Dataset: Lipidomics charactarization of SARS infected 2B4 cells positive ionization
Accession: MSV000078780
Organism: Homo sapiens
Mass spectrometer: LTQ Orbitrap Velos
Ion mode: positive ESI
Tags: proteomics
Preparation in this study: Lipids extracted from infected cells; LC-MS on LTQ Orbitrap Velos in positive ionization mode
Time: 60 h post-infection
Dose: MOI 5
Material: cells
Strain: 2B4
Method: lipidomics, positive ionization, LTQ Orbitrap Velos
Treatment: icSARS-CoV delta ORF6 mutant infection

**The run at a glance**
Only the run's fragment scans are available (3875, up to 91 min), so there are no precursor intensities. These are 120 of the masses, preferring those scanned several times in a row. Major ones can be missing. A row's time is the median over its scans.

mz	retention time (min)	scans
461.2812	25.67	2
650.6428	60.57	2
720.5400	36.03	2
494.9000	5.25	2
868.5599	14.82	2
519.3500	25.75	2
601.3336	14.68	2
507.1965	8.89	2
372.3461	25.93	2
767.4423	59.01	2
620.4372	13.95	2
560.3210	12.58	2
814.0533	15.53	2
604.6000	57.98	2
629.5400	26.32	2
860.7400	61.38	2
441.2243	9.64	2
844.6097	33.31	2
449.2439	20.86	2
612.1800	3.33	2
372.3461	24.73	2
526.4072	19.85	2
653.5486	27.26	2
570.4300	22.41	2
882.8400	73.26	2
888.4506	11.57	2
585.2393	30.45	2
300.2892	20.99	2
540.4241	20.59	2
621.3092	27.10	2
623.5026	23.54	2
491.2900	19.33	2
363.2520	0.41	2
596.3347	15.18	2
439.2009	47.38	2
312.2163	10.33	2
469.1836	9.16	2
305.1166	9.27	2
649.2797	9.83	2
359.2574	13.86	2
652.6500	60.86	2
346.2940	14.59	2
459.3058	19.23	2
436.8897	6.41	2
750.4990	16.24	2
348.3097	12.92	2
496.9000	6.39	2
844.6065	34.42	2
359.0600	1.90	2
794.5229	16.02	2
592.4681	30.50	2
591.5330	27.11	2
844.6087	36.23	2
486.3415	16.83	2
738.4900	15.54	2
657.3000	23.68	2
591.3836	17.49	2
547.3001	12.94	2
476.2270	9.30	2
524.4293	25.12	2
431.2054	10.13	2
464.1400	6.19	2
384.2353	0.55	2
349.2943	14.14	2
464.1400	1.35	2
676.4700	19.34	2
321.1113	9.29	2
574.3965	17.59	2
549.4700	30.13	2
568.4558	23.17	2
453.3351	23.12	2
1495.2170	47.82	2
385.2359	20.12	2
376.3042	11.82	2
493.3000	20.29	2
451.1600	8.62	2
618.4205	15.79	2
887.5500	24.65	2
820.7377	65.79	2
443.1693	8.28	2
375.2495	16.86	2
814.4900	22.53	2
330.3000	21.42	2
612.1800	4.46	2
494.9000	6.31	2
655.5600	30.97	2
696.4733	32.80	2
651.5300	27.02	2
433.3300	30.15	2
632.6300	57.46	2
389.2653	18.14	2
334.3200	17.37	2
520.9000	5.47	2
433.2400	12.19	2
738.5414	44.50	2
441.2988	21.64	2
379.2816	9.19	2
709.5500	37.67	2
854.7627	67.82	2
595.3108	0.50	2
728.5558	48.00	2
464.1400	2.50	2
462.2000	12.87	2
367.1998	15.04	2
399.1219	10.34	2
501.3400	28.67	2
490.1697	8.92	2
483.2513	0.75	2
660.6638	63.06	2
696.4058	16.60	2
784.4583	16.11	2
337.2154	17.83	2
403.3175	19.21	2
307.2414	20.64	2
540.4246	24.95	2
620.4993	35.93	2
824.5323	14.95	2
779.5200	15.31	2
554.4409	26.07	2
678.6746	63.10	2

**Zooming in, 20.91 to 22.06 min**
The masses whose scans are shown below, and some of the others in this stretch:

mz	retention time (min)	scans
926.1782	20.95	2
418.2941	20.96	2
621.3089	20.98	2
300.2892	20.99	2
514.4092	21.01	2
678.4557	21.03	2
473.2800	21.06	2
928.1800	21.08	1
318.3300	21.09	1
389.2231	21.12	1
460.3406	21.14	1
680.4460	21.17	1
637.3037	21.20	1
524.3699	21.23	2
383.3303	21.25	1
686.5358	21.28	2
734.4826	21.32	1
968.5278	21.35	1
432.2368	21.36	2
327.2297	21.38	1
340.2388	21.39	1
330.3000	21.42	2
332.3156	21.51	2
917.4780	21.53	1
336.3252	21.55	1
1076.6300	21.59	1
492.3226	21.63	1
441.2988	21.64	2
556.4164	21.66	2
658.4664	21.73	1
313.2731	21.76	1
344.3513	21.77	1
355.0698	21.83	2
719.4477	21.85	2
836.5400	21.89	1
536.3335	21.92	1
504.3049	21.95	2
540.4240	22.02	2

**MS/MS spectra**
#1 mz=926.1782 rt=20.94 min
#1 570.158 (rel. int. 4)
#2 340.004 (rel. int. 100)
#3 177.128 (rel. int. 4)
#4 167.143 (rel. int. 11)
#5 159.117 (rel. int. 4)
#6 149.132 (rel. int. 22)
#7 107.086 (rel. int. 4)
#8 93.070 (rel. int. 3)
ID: Small ions: 167.143 C11H19O+, 149.132 C11H17+. No formula scored well. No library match.

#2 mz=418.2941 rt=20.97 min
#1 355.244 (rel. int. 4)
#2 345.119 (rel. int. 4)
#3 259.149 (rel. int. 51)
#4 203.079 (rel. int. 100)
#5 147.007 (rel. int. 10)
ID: Composition C25H40NO4+; not identified further. A better scan would help confirm this. Much of the strong signal is not assigned to this ion.

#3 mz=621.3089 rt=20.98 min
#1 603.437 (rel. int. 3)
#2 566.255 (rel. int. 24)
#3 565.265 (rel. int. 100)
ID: Formula candidates: C29H49O14+ 0.34. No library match.

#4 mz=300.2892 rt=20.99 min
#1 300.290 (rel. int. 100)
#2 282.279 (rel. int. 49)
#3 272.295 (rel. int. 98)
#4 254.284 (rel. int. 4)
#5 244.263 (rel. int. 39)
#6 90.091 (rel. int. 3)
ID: Likely formula C18H37NO2 ([M+H]+, ion C18H38NO2+).
Peak formulas, by exact mass:
- 244.263 = C15H34NO+ loss of C3H4O
- 272.295 = C17H38NO+ loss of CO
- 282.279 = C18H36NO+ loss of H2O
- 300.290 = precursor

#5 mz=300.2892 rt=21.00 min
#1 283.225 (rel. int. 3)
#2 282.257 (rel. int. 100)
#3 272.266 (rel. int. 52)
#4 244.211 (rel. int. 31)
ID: Composition C18H38NO2+; not identified further. A better scan would help confirm this.

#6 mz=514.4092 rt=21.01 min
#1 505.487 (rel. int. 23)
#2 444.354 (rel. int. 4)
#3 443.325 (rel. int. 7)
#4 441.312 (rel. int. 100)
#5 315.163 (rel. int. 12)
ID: Composition C29H56NO6+; not identified further. A better scan would help confirm this.

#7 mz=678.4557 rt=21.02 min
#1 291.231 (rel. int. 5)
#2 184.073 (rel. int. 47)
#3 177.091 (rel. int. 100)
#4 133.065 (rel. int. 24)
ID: Formula candidates: C38H64NO9+ 0.60. If right, neutral C38H63NO9, [M+H]+. If C38H64NO9+: fragments: 291.231 C19H31O2+, 177.091 C11H13O2+, 133.065 C9H9O+. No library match.

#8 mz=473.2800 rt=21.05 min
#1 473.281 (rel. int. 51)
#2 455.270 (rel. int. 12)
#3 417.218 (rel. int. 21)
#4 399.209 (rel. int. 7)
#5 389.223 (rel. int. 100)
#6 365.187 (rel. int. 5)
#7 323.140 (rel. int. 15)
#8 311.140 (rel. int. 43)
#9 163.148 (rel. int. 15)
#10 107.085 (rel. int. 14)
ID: Mass differences fit H2O to 455.270, C4H8 to 417.218. Small ions: 163.148 C12H19+, 107.085 C8H11+. Formula candidates: C28H42O4P+ 0.48. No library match.

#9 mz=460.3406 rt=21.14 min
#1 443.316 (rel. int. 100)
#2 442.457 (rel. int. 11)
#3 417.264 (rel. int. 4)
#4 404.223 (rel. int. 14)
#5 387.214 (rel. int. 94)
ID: Tentative composition C28H46NO4+. Much of the strong signal is not assigned to this ion.

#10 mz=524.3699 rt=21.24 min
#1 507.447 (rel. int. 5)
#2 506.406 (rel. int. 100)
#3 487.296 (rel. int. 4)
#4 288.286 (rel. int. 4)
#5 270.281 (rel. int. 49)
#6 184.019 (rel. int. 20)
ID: Composition C26H55NO7P+; not identified further. A better scan would help confirm this. Much of the strong signal is not assigned to this ion.

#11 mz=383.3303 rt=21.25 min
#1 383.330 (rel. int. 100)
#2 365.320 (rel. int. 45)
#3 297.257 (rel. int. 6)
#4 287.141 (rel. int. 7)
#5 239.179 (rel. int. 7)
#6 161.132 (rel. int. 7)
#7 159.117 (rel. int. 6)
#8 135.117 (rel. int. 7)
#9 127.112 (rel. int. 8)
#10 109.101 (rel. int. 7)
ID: Composition C27H43O+; not identified further. Likely class: Steroids and steroid derivatives.
Peak formulas, by exact mass:
- 109.101 = C8H13+
- 127.112 = C8H15O+
- 135.117 = C10H15+
- 159.117 = C12H15+
- 161.132 = C12H17+
- 239.179 = C18H23+ loss of C9H20O
- 297.257 = C22H33+ loss of C5H10O
- 365.320 = C27H41+ loss of H2O
- 383.330 = precursor

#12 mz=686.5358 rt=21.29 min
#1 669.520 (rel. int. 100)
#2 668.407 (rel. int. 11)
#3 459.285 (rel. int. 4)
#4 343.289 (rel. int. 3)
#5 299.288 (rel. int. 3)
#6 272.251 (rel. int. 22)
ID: Tentative composition C35H76NO11+. A better scan would help confirm this.

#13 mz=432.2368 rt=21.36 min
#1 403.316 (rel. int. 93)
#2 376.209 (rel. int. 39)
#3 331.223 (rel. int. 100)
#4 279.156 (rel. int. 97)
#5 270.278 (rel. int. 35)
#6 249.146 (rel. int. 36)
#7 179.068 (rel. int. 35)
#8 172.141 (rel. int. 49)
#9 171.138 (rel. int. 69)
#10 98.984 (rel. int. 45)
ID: No formula scored well. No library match.

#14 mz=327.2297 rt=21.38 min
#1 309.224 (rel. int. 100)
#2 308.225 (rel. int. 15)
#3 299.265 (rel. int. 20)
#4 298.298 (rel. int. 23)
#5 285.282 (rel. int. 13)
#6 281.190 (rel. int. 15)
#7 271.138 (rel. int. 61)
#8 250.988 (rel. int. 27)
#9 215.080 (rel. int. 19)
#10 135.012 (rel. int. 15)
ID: Tentative composition C22H31O2+. A better scan would help confirm this. Much of the strong signal is not assigned to this ion.

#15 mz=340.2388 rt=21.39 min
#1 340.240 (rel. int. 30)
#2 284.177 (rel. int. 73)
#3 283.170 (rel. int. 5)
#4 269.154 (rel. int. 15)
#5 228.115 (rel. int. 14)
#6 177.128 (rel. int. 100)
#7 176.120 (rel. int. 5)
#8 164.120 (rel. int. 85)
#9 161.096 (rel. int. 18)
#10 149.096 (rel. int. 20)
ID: [M]+ of 2,2`-Methylenebis(6-tert-butyl-p-cresol) (C23H32O2); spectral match. Cc1cc(Cc2cc(C)cc(C(C)(C)C)c2O)c(O)c(C(C)(C)C)c1 Isomers are not excluded.
Peak formulas, by exact mass:
- 149.096 = C10H13O+ loss of C13H19O
- 161.096 = C11H13O+ loss of C12H19O
- 164.120 = C11H16O+•
- 177.128 = C12H17O+ (*Cc1cc(C)cc(C(C)(C)C)c1O)
- 228.115 = C15H16O2+•
- 269.154 = C18H21O2+ loss of C5H11
- 283.170 = C19H23O2+ (*c1cc(C)cc(Cc2cc(C)cc(C(C)(C)C)c2O)c1O)
- 284.177 = C19H24O2+•
- 340.240 = precursor

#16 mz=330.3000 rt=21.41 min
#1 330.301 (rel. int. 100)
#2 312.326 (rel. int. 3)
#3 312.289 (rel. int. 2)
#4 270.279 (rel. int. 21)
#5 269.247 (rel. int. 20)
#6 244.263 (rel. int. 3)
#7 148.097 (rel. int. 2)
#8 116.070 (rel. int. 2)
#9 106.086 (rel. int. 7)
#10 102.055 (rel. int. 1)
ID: Likely formula C19H39NO3 ([M+H]+, ion C19H40NO3+).
Peak formulas, by exact mass:
- 102.055 = C4H8NO2+
- 106.086 = C4H12NO2+
- 116.070 = C5H10NO2+
- 148.097 = C6H14NO3+ loss of C13H26
- 244.263 = C15H34NO+ loss of C4H6O2
- 269.247 = C17H33O2+ loss of C2H7NO
- 270.279 = C17H36NO+ loss of C2H4O2
- 312.289 = C19H38NO2+ loss of H2O
- 330.301 = precursor

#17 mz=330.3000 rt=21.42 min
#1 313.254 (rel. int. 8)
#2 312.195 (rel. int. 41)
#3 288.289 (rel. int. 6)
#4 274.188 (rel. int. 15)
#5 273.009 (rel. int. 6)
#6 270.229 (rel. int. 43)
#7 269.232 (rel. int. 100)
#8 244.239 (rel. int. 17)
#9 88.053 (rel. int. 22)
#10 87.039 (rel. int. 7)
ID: Tentative composition C19H40NO3+.

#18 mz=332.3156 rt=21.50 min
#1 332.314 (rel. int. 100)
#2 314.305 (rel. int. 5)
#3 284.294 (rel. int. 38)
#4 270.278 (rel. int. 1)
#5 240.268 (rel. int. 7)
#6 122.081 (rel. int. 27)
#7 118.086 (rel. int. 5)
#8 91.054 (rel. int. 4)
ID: Tentative composition C19H42NO3+.
Peak formulas, by exact mass:
- 91.054 = C7H7+
- 118.086 = C5H12NO2+
- 122.081 = C4H12NO3+
- 240.268 = C16H34N+ loss of C3H8O3
- 284.294 = C18H38NO+ loss of CH4O2
- 314.305 = C19H40NO2+ loss of H2O
- 332.314 = precursor

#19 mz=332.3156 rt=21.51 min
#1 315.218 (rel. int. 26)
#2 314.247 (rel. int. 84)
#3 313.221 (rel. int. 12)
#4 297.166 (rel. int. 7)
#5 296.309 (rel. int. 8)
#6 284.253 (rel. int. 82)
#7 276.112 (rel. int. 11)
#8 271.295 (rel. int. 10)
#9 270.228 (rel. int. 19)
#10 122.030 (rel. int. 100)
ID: Tentative composition C19H42NO3+. A better scan would help confirm this. Much of the strong signal is not assigned to this ion.

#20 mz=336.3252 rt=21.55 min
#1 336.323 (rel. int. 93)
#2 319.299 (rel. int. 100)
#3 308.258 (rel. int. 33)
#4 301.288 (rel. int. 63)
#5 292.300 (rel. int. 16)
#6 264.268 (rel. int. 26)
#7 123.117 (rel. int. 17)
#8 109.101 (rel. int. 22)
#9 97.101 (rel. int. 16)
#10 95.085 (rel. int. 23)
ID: Mass differences fit NH3 to 319.299, H2O + NH3 to 301.288. Small ions: 123.117 C9H15+, 109.101 C8H13+, 97.101 C7H13+, 95.085 C7H11+. No formula scored well. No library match.

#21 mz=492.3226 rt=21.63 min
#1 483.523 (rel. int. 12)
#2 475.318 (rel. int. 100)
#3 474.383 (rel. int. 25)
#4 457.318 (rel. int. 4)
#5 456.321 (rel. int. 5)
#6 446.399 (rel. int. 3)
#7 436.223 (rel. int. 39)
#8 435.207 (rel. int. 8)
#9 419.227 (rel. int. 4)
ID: Composition C28H47NO4P+; not identified further. This ion alone may not settle the call.
Peak formulas, by exact mass:
- 475.318 = C28H46NO3P+•

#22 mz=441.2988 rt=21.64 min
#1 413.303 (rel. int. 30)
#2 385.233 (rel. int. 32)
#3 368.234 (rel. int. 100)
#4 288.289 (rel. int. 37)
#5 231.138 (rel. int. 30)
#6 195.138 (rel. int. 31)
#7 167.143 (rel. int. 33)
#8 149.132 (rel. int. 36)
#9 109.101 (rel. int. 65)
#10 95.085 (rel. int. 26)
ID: Mass differences fit CO to 413.303. Small ions: 149.132 C11H17+, 109.101 C8H13+, 95.085 C7H11+. No formula scored well. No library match.

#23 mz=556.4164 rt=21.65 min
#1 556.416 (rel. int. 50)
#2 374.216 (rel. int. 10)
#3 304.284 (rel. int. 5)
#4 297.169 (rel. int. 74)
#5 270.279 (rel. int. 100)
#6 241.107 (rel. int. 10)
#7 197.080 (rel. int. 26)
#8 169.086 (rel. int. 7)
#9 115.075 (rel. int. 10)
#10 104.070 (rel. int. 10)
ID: Small ions: 104.070 C4H10NO2+. Formula candidates: C31H58NO7+ 0.16. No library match.

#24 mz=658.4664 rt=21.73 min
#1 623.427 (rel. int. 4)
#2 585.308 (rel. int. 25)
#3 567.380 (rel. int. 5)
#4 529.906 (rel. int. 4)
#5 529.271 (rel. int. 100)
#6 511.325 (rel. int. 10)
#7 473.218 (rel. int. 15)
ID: Composition C39H64NO7+; not identified further. A better scan would help confirm this. Much of the strong signal is not assigned to this ion.

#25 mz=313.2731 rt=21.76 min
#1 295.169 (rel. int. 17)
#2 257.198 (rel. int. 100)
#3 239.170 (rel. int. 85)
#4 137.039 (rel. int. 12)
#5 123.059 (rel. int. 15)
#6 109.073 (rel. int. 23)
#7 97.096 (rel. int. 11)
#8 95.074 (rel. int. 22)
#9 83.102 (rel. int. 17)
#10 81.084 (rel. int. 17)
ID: Tentative composition C19H37O3+. A better scan would help confirm this. Much of the strong signal is not assigned to this ion.

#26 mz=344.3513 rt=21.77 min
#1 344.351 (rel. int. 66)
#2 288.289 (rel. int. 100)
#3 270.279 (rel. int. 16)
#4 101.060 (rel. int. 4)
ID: Tentative composition C21H46NO2+.
Peak formulas, by exact mass:
- 270.279 = C17H36NO+ loss of C4H10O
- 288.289 = C17H38NO2+ loss of C4H8
- 344.351 = precursor

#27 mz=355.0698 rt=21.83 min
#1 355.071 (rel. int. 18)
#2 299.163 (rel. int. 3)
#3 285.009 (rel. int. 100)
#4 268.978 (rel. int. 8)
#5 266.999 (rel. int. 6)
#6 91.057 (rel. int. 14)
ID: Likely siloxane background ion.

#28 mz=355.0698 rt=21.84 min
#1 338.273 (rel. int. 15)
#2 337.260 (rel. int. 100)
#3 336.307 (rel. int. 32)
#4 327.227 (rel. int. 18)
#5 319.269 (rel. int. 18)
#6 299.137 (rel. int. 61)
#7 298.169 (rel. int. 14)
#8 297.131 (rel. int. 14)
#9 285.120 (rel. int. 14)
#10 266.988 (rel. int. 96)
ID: Likely siloxane background ion. A better scan would help confirm this.

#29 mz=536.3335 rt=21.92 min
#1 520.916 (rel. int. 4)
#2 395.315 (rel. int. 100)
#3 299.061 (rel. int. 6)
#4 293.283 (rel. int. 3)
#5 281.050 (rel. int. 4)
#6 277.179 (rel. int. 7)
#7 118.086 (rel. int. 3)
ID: Composition C26H51NO8P+; not identified further.
Peak formulas, by exact mass:
- 277.179 = C17H25O3+
- 395.315 = C24H43O4+ loss of C2H8NO4P

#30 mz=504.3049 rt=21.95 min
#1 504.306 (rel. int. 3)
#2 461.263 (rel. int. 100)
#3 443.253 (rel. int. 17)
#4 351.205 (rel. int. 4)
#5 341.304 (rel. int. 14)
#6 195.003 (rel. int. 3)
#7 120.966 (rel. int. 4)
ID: C23H48NO7P, seen as [M+Na]+: LPE 18:0. Branching and the place of the chain on the backbone are not determined. Compound class: lysophosphatidylethanolamine.
Peak formulas, by exact mass:
- 195.003 = C3H9NaO6P+
- 341.304 = C21H41O3+ loss of C2H7NNaO4P
- 443.253 = C21H41NaO6P+ loss of C2H7NO
- 461.263 = C21H43NaO7P+ loss of C2H5N
- 504.306 = precursor

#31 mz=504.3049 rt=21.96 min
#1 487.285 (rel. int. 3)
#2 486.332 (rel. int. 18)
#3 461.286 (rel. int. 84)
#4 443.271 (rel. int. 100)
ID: Composition C23H48NNaO7P+; not identified further. A better scan would help confirm this. Much of the strong signal is not assigned to this ion.

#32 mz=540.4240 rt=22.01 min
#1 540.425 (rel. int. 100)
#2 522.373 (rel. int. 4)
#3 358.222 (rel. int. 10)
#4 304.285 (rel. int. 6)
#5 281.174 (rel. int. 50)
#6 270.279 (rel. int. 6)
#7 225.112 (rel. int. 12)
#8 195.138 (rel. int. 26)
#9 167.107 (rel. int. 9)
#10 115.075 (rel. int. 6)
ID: Tentative composition C31H58NO6+.
Peak formulas, by exact mass:
- 115.075 = C6H11O2+
- 167.107 = C10H15O2+
- 195.138 = C12H19O2+
- 225.112 = C12H17O4+
- 270.279 = C17H36NO+
- 281.174 = C16H25O4+
- 304.285 = C17H38NO3+
- 358.222 = C18H32NO6+ loss of C13H26
- 540.425 = precursor

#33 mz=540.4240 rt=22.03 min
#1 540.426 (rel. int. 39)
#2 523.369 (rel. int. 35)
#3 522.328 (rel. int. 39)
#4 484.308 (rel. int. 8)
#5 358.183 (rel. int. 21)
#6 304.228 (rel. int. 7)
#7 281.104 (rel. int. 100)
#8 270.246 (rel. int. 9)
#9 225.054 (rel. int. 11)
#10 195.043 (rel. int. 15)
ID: Tentative composition C31H58NO6+. A better scan would help confirm this.

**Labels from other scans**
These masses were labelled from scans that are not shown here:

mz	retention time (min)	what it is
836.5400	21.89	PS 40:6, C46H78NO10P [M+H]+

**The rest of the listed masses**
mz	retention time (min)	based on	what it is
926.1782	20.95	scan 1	unknown
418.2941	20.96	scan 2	probably C25H40NO4+ (the spectrum may be mixed)
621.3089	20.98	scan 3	unknown
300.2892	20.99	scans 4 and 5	probably C18H37NO2 [M+H]+
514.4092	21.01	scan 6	probably C29H56NO6+
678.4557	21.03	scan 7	unknown
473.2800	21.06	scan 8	unknown
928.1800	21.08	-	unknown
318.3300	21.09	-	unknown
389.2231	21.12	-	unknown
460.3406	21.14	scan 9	tentatively C28H46NO4+ (the spectrum may be mixed)
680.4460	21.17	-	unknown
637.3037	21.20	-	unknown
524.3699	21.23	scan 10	probably C26H55NO7P+ (the spectrum may be mixed)
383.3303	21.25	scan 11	C27H43O+
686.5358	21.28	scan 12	tentatively C35H76NO11+
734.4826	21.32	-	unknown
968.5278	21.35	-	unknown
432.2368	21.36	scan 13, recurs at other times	unknown (perhaps background, or a peak's tail)
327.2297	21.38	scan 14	tentatively C22H31O2+ (the spectrum may be mixed)
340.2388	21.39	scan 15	putatively 2,2`-Methylenebis(6-tert-butyl-p-cresol), C23H32O2 [M]+, usually a lab contaminant
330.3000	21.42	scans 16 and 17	probably C19H39NO3 [M+H]+
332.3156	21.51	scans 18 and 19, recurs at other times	tentatively C19H42NO3+ (perhaps background, or a peak's tail)
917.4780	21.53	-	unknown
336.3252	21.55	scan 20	unknown
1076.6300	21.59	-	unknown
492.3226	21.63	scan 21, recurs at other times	probably C28H47NO4P+ (perhaps background, or a peak's tail)
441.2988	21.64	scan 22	unknown
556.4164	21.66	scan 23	unknown
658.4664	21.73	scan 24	probably C39H64NO7+ (the spectrum may be mixed)
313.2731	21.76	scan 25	tentatively C19H37O3+ (the spectrum may be mixed)
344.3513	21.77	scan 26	tentatively C21H46NO2+
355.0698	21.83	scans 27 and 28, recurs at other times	probably a siloxane background ion (perhaps background, or a peak's tail)
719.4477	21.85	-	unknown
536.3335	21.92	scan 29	C26H51NO8P+
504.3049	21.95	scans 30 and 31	putatively LPE 18:0, C23H48NO7P [M+Na]+
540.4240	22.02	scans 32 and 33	tentatively C31H58NO6+